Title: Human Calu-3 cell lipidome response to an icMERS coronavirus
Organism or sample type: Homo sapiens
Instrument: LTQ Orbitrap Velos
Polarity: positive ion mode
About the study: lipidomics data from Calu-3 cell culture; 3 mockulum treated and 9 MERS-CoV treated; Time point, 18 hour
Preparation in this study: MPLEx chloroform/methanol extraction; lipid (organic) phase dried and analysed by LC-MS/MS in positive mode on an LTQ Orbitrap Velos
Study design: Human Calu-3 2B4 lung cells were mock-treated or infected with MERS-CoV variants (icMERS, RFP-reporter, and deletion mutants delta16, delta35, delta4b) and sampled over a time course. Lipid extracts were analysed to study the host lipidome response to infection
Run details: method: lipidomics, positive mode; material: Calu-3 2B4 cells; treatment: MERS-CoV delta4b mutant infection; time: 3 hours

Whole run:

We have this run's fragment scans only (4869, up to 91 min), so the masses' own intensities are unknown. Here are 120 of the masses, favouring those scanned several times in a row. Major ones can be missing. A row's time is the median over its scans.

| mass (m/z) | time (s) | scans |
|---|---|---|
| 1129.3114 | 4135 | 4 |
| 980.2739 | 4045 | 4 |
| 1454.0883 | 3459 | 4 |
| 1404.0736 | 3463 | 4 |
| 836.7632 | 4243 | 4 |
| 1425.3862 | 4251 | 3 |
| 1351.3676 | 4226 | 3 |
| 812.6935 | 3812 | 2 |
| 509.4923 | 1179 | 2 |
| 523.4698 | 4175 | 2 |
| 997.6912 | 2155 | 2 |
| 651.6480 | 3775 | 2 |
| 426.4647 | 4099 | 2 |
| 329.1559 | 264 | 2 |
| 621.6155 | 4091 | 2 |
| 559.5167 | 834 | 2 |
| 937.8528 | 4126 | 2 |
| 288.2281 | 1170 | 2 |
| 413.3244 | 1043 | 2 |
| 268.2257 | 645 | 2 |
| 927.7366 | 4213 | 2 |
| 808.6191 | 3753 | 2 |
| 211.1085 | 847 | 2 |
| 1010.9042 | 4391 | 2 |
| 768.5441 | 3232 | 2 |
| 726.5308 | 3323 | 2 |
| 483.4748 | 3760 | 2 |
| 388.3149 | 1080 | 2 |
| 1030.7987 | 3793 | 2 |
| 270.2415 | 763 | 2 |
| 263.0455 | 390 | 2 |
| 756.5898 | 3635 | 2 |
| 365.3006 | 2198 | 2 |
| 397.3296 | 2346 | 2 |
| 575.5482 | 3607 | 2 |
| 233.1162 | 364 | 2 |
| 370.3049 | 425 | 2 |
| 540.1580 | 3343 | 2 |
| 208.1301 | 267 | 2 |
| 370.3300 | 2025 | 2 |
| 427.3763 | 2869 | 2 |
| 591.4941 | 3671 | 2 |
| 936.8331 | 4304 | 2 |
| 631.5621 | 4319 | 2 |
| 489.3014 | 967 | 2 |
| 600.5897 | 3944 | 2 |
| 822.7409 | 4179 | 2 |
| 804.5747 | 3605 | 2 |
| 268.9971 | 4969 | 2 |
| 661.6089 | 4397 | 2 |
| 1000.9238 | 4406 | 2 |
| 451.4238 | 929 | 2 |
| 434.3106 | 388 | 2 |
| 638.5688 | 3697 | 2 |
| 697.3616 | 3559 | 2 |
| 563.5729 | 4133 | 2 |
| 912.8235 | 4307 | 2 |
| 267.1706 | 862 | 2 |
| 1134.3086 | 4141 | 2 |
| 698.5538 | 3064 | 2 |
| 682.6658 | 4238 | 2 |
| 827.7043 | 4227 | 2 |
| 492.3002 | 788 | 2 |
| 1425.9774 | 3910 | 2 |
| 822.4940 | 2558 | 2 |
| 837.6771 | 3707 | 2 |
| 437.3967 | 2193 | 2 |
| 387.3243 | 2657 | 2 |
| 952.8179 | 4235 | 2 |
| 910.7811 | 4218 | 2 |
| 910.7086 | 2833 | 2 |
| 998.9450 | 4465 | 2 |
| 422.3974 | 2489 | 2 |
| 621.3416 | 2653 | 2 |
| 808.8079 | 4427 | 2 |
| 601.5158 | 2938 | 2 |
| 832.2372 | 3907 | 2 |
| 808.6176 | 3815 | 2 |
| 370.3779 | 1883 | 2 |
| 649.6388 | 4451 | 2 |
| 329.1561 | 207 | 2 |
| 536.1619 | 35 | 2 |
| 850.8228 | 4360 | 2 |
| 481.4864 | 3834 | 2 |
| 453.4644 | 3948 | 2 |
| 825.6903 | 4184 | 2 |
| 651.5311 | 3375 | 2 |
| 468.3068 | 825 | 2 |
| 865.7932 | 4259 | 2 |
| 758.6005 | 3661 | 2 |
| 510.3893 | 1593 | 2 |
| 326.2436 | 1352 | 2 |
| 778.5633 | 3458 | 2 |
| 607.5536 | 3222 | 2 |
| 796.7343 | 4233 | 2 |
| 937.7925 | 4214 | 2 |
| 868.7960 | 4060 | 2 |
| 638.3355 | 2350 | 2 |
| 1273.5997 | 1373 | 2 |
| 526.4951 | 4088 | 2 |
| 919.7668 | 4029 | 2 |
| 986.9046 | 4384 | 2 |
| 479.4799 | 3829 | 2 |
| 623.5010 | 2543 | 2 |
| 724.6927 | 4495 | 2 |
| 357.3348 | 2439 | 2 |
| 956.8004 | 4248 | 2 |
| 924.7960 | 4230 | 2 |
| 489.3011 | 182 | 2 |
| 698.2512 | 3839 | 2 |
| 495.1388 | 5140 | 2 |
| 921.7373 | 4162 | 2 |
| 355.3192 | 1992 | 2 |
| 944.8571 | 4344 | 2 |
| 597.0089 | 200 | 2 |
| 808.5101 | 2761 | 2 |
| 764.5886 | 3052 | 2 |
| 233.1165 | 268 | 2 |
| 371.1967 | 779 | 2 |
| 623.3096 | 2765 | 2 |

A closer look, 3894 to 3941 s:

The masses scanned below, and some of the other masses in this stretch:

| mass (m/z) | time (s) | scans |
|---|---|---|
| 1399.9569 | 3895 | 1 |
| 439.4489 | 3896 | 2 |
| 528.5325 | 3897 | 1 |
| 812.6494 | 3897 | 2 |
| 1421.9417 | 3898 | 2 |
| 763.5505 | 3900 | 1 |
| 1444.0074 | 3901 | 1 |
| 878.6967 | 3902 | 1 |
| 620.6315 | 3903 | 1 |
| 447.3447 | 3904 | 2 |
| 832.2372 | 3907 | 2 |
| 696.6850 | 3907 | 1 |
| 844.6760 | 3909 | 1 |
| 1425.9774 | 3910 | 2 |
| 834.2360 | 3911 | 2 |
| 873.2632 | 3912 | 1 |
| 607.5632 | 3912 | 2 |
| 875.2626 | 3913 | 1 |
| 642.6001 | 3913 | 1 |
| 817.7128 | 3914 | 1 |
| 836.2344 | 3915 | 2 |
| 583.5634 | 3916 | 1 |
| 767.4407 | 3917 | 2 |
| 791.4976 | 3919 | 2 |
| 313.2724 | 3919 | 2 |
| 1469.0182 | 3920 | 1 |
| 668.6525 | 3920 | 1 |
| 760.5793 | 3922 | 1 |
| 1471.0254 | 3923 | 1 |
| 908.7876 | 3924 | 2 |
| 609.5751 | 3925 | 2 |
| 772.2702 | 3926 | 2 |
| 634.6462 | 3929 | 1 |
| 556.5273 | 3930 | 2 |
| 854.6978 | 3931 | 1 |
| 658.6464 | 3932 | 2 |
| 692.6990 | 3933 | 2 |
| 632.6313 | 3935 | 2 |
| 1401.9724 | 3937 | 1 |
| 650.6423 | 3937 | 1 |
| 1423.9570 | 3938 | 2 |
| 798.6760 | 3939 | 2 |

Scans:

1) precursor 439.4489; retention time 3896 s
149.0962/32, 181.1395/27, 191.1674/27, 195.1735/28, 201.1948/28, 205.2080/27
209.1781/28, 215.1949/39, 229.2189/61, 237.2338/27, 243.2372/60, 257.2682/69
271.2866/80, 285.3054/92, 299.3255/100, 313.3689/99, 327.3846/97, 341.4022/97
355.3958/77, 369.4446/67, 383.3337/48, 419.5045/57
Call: Tentative composition C29H59O2+. Some main peaks are unassigned, so the spectrum may be mixed.

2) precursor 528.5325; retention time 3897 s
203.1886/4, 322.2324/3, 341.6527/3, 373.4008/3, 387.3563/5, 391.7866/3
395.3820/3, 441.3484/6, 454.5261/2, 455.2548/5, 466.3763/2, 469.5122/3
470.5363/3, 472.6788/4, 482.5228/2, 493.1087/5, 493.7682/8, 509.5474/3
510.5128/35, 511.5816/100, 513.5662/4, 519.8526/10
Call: Tentative composition C33H70NO3+. A better scan would help confirm this. Some main peaks are unassigned, so the spectrum may be mixed.

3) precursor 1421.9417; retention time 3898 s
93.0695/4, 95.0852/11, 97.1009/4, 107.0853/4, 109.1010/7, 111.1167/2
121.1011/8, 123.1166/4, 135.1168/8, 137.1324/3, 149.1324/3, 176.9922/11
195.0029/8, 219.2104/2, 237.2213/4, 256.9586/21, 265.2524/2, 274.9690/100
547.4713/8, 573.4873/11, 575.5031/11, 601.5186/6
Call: By mass alone: 135.1168 C10H15+, 121.1011 C9H13+, 109.1010 C8H13+, 95.0852 C7H11+.

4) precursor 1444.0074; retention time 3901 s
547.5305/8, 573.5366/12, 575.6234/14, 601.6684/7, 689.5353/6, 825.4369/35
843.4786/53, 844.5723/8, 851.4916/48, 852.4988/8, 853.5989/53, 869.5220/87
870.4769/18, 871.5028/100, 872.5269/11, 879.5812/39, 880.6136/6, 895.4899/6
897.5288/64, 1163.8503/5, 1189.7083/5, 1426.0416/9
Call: Tentative composition C79H146NO17P2+. The selected precursor is its M+1 isotope peak.

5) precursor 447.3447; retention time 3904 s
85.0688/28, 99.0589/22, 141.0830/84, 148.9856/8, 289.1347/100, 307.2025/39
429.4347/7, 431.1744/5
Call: Tentative composition C28H47O4+. Some main peaks are unassigned, so the spectrum may be mixed.

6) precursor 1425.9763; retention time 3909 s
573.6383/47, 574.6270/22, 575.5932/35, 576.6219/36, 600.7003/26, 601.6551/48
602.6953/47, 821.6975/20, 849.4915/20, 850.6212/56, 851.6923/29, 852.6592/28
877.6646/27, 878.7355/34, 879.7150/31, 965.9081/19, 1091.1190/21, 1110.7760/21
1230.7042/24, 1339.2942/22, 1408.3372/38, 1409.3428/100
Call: Tentative composition C79H143O17P2+. Another ion of the same compound would help confirm this. Some main peaks are unassigned, so the spectrum may be mixed.

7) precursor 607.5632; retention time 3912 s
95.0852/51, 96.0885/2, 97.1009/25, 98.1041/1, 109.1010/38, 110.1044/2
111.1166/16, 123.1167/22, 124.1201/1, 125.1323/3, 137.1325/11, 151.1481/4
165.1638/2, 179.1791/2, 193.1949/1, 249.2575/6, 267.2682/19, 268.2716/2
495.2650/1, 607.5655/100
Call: Composition C39H75O4+; not identified further.
Fragment ions: 607.5655 = C39H75O4+ (precursor) | 267.2682 = C18H35O+ | 249.2575 = C18H33+ | 151.1481 = C11H19+ | 137.1325 = C10H17+ | 125.1323 = C9H17+ | 123.1167 = C9H15+ | 111.1166 = C8H15+ | 109.1010 = C8H13+ | 97.1009 = C7H13+ | 95.0852 = C7H11+

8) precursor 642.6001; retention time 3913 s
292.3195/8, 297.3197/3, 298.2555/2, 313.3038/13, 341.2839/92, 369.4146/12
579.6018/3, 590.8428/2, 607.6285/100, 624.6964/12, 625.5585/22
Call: Tentative composition C39H80NO5+. A better scan would help confirm this.

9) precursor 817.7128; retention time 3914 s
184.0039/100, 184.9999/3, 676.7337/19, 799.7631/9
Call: Tentative composition C47H98N2O6P+. A better scan would help confirm this.

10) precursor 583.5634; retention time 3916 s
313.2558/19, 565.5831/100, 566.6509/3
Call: Reads as inorganic or metal-containing ion.

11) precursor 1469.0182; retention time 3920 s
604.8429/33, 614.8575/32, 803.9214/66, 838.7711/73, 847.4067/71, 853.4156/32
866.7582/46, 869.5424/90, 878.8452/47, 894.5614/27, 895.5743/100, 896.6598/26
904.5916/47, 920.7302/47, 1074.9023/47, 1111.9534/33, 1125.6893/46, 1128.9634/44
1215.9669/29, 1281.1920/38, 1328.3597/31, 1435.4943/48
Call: Tentative composition C81H148NO17P2+. A better scan would help confirm this. Some main peaks are unassigned, so the spectrum may be mixed.

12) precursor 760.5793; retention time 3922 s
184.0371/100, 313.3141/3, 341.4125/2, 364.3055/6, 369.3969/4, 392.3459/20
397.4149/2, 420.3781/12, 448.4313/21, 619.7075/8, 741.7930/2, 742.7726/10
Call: Tentative composition C42H83NO8P+. A better scan would help confirm this.
Fragment ions: 364.3055 = C19H42NO5+ | 184.0371 = C4H11NO5P+

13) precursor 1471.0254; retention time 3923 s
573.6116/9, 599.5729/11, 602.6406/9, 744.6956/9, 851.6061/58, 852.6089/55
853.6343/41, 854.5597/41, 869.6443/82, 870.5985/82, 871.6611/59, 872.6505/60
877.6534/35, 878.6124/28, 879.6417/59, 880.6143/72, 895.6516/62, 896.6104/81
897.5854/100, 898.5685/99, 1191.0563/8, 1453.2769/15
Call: Tentative composition C81H150NO17P2+. A better scan would help confirm this. Some main peaks are unassigned, so the spectrum may be mixed.

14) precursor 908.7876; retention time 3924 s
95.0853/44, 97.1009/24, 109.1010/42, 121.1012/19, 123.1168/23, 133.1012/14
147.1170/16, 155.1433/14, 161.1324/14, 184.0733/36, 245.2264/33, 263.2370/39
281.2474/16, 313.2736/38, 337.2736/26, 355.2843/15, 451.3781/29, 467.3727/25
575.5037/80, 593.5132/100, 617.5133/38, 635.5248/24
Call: By mass alone: 161.1324 C12H17+, 155.1433 C10H19O+, 147.1170 C11H15+, 133.1012 C10H13+, 123.1168 C9H15+, 121.1012 C9H13+, 109.1010 C8H13+, 97.1009 C7H13+, 95.0853 C7H11+. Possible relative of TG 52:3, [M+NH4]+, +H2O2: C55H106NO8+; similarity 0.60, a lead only.

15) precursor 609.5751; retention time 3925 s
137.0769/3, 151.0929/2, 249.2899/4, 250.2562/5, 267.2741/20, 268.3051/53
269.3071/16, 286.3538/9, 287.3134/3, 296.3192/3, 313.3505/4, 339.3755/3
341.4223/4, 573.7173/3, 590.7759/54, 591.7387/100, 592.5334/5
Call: Reads as inorganic or metal-containing ion. A better scan would help confirm this.

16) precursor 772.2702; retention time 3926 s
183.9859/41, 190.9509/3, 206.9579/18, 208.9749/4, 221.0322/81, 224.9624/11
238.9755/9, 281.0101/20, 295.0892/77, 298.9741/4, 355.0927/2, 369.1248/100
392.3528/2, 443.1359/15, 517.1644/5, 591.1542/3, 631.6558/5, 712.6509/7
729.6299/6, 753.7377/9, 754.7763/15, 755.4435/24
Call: Reads as siloxane background ion. A better scan would help confirm this.

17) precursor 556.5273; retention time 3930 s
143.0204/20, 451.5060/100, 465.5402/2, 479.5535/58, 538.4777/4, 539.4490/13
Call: Tentative composition C34H70NO4+. A better scan would help confirm this.

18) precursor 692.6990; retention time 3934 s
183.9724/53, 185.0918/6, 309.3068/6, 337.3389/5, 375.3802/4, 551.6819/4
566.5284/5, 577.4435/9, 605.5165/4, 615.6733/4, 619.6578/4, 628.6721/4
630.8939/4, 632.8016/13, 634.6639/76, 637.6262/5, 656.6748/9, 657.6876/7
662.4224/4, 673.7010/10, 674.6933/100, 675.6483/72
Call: Reads as inorganic or metal-containing ion.

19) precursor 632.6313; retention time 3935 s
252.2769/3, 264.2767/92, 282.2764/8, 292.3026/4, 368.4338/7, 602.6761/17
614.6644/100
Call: Composition C42H82NO2+; not identified further. A better scan would help confirm this. Some main peaks are unassigned, so the spectrum may be mixed.

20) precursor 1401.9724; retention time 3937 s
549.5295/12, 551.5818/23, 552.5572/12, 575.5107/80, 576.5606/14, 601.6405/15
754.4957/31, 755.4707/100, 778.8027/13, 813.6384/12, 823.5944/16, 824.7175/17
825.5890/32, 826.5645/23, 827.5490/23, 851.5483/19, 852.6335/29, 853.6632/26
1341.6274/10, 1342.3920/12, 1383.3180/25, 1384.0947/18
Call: Tentative composition C77H143O17P2+. Some main peaks are unassigned, so the spectrum may be mixed.

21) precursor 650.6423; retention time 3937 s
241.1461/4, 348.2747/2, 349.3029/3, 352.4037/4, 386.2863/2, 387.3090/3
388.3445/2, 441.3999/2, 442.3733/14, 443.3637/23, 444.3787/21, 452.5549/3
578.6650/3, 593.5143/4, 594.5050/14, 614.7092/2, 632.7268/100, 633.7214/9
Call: Composition C42H84NO3+; not identified further. A better scan would help confirm this.

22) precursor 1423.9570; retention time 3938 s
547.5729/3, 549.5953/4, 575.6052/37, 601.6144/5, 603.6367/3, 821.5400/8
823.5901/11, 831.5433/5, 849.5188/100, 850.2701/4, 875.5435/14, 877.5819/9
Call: Tentative composition C77H142NaO17P2+. A better scan would help confirm this. Some main peaks are unassigned, so the spectrum may be mixed.

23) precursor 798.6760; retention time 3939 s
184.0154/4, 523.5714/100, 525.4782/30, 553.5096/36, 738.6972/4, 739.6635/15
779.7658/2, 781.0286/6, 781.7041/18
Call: Composition C47H92NO8+; not identified further. A better scan would help confirm this.

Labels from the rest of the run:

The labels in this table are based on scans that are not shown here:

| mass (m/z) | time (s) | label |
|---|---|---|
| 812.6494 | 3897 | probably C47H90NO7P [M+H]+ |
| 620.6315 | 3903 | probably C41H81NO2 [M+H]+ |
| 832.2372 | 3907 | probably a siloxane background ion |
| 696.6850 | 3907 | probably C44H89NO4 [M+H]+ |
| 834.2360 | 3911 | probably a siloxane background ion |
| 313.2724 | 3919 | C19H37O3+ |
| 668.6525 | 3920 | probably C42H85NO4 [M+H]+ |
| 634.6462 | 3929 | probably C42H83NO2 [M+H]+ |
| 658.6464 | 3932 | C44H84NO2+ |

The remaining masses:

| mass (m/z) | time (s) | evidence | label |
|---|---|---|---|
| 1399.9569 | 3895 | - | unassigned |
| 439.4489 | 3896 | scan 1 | tentatively C29H59O2+ (the spectrum may be mixed) |
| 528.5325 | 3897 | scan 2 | tentatively C33H70NO3+ (the spectrum may be mixed) |
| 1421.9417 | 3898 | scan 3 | unassigned |
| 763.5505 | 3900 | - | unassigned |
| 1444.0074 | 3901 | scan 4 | perhaps an isotope peak of C79H146NO17P2+ |
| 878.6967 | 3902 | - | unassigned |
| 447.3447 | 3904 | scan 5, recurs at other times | tentatively C28H47O4+ (the spectrum may be mixed) (perhaps background, or a peak's tail) |
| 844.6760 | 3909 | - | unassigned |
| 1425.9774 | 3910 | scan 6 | tentatively C79H143O17P2+ (the spectrum may be mixed) |
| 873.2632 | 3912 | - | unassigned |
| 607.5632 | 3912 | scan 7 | C39H75O4+ |
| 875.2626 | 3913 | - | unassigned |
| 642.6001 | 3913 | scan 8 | tentatively C39H80NO5+ |
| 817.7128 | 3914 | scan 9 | tentatively C47H98N2O6P+ |
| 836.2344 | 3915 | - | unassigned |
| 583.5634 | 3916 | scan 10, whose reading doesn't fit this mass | unassigned |
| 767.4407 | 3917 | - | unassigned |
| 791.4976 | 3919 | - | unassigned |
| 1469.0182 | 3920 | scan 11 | tentatively C81H148NO17P2+ (the spectrum may be mixed) |
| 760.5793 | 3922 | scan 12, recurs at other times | tentatively C42H83NO8P+ (perhaps background, or a peak's tail) |
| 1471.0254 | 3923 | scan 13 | tentatively C81H150NO17P2+ (the spectrum may be mixed) |
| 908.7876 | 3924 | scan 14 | unassigned |
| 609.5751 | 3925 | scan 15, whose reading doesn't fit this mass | unassigned |
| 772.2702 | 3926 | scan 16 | probably a siloxane background ion |
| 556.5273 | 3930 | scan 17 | tentatively C34H70NO4+ |
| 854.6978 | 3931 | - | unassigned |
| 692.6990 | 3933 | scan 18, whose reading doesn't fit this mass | unassigned |
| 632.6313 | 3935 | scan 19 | probably C42H82NO2+ (the spectrum may be mixed) |
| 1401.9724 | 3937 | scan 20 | tentatively C77H143O17P2+ (the spectrum may be mixed) |
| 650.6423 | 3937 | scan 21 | probably C42H84NO3+ |
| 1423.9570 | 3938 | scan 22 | tentatively C77H142NaO17P2+ (the spectrum may be mixed) |
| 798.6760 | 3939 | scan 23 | probably C47H92NO8+ |